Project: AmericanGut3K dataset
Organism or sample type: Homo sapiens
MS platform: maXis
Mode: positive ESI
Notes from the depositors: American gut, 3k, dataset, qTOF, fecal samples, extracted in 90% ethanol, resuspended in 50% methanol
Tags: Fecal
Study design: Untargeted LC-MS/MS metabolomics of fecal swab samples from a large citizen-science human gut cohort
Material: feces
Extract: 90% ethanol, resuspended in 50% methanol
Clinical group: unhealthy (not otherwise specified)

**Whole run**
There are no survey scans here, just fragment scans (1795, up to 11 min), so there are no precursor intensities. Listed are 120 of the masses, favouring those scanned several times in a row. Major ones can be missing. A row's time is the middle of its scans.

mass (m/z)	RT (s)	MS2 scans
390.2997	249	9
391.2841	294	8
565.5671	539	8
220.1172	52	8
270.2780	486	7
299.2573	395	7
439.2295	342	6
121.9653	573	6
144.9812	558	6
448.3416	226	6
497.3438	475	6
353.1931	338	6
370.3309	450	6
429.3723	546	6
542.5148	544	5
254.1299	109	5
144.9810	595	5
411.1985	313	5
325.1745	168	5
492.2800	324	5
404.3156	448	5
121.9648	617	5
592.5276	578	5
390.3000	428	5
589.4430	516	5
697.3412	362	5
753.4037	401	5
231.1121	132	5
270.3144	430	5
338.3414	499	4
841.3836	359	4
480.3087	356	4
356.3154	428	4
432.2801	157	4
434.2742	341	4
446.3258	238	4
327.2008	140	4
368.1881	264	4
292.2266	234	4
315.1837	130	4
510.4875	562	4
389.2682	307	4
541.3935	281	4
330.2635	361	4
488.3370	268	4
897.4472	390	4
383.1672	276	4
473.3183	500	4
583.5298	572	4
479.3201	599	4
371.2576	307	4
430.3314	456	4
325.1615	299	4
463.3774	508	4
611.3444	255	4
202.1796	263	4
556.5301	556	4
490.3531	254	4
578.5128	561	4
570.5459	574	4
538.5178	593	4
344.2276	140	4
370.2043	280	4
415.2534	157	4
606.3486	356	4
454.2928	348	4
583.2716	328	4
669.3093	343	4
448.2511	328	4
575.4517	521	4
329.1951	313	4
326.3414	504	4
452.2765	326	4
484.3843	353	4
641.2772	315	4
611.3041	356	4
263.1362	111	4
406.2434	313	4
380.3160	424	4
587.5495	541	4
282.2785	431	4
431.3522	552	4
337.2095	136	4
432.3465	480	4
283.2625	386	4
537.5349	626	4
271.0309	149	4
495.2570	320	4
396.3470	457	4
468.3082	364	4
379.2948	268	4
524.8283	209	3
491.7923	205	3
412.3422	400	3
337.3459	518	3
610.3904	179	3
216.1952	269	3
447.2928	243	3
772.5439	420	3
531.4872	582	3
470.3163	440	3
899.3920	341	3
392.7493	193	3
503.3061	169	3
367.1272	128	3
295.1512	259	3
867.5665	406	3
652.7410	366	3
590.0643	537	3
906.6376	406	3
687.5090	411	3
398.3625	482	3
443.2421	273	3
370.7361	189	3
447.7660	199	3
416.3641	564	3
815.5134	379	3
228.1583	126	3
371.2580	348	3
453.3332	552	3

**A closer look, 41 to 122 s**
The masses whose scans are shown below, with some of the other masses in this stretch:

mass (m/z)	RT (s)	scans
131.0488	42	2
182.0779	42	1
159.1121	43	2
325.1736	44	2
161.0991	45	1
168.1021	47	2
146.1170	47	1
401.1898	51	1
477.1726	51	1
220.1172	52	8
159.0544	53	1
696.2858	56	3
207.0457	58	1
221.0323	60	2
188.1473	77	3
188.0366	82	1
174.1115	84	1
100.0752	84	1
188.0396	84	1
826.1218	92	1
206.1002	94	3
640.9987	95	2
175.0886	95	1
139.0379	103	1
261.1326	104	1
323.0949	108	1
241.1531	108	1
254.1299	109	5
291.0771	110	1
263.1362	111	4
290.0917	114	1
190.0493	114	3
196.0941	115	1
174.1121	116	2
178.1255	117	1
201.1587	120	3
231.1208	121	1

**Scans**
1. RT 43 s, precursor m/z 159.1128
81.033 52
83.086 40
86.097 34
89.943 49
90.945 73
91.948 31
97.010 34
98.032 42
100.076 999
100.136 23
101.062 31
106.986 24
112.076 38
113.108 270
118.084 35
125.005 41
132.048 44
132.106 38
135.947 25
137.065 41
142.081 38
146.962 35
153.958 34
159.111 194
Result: Ion C7H15N2O2+, likely [M+H]+ of C7H14N2O2; structure open.
Peaks: m/z 159.111 C7H15N2O2+ (precursor); m/z 113.108 C6H13N2+ loss of CH2O2; m/z 100.076 C5H10NO+ loss of C2H5NO; m/z 81.033 C5H5O+

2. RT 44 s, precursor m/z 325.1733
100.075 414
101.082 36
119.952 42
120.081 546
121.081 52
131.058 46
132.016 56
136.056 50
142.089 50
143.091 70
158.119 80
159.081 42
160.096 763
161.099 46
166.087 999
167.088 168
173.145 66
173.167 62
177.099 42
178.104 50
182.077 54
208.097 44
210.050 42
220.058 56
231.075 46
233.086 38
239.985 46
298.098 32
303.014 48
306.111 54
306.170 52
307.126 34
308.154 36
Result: By mass alone: 160.096 C7H14NO3+, 120.081 C8H10N+. Commonly read as 120.081 (phenylalanine immonium), though other structures fit.

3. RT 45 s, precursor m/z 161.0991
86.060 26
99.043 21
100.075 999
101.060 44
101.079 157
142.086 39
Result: Tentative composition C8H17OS+. This scan alone may not settle the call. Some main peaks are unassigned, so the spectrum may be mixed.

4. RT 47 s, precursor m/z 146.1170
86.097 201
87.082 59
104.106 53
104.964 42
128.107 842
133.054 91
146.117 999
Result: The ion is C7H16NO2+.
Peaks: m/z 146.117 C7H16NO2+ (precursor); m/z 128.107 C7H14NO+ loss of H2O; m/z 104.106 C5H14NO+ loss of C2H2O; m/z 86.097 C5H12N+ loss of C2H4O2

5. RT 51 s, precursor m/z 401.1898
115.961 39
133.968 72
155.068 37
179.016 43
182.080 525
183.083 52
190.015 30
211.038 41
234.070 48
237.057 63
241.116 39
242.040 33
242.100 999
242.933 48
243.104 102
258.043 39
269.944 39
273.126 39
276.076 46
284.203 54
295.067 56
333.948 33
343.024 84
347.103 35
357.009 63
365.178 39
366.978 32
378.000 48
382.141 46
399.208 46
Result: Candidate ion formulas, none certain: C22H29N2O3S+, score 0.08.

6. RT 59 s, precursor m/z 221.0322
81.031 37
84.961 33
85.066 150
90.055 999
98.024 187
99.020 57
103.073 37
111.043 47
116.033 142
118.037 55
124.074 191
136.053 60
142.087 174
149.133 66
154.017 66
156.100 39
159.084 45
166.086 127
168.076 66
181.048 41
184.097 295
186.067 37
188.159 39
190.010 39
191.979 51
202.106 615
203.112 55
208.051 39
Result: By mass alone: 98.024 C4H4NO2+, 90.055 C3H8NO2+.

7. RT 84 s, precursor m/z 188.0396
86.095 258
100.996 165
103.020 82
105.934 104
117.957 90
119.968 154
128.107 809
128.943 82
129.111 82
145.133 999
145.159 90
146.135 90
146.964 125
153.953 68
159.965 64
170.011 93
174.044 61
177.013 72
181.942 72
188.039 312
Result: Unassigned.

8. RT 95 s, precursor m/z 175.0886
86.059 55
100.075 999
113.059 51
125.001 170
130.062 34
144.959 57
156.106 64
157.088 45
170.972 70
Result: By mass alone: 100.075 C5H10NO+, 86.059 C4H8NO+.

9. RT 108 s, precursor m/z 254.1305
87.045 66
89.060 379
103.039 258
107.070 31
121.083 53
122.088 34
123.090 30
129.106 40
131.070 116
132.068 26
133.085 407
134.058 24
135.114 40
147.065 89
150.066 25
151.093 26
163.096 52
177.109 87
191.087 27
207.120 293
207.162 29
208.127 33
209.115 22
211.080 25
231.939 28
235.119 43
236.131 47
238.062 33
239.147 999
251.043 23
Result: Unassigned.

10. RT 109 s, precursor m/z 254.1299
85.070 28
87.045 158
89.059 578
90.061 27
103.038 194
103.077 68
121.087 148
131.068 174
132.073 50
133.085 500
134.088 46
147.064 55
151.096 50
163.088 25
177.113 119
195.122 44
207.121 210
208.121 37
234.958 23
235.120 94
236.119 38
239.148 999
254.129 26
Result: Unassigned.

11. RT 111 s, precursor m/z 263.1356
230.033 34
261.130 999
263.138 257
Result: Tentative composition C12H20N2NaO3+. This ion alone may not settle the call.

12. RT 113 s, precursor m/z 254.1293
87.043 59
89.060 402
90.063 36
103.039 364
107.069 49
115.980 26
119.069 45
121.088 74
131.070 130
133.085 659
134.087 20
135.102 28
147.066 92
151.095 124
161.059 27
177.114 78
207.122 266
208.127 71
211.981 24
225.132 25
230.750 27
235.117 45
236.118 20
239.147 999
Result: Not annotated.

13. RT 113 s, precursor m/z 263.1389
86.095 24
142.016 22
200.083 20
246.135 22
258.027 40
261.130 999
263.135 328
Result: Tentative composition C14H19N2O3+. This ion alone may not settle the call.

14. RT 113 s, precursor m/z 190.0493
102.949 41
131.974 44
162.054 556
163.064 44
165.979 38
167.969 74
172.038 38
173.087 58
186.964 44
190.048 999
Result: Tentatively Kynurenic acid, O=C(O)c1cc(=O)c2ccccc2[nH]1 (C10H7NO3, [M+H]+).
Possible structures for C10H7NO3 [M+H]+ (probability): Kynurenic acid, O=C(O)c1cc(=O)c2ccccc2[nH]1 0.53; 8-hydroxy-2-quinolinecarboxylic acid, O=C(O)c1ccc2cccc(O)c2n1 0.09; something else 0.38
Peaks: m/z 190.048 C10H8NO3+ (precursor); m/z 172.038 C10H6NO2+ loss of H2O; m/z 162.054 C9H8NO2+ loss of CO

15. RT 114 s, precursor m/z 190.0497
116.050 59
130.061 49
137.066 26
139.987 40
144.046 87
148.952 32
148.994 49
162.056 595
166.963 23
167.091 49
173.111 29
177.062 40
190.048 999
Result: The ion is C10H8NO3+. This scan alone may not settle the call.

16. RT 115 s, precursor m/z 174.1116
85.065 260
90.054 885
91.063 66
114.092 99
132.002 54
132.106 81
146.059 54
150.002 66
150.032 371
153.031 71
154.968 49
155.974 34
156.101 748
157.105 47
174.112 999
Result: Tentative composition C8H16NO3+. This scan alone may not settle the call.
Peaks: m/z 174.112 C8H16NO3+ (precursor); m/z 156.101 C8H14NO2+ loss of H2O; m/z 90.054 C3H8NO2+ loss of C5H8O; m/z 85.065 C5H9O+ loss of C3H7NO2

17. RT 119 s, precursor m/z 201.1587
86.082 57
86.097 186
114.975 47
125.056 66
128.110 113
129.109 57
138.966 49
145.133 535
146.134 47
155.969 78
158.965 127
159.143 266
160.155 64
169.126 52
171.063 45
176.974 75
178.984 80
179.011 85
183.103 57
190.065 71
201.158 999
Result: By mass alone: 160.155 C6H18N5+, 86.097 C5H12N+. Commonly read as 86.097 (leucine or isoleucine immonium), though other structures fit.

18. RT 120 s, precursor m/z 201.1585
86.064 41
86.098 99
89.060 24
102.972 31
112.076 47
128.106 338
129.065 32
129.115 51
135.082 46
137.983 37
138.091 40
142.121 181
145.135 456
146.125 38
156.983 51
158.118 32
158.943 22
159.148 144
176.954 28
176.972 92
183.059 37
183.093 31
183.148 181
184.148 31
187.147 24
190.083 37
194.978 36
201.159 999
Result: The ion is C10H21N2O2+. This scan alone may not settle the call.

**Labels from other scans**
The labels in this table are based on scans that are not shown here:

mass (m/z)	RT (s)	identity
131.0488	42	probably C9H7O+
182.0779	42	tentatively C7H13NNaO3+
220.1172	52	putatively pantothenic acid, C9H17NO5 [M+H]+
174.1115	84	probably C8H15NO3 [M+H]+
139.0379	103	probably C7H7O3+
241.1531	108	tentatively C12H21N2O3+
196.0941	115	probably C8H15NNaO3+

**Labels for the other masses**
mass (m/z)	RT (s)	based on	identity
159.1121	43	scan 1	probably C7H14N2O2 [M+H]+
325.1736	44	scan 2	unknown
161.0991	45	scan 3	tentatively C8H17OS+ (the spectrum may be mixed)
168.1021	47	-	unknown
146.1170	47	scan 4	C7H16NO2+
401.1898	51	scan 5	unknown
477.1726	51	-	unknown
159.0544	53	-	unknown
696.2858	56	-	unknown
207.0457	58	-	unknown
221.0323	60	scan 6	unknown
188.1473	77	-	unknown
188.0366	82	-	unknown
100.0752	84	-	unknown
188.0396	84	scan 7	unknown
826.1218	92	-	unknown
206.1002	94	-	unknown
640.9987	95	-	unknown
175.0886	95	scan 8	unknown
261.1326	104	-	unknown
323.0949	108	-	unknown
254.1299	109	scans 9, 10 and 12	unknown
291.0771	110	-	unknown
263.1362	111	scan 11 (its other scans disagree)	tentatively C12H20N2NaO3+
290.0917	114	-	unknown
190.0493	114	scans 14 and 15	tentatively Kynurenic acid, C10H7NO3 [M+H]+
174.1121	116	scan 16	tentatively C8H16NO3+
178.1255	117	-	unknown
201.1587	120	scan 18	probably C10H21N2O2+
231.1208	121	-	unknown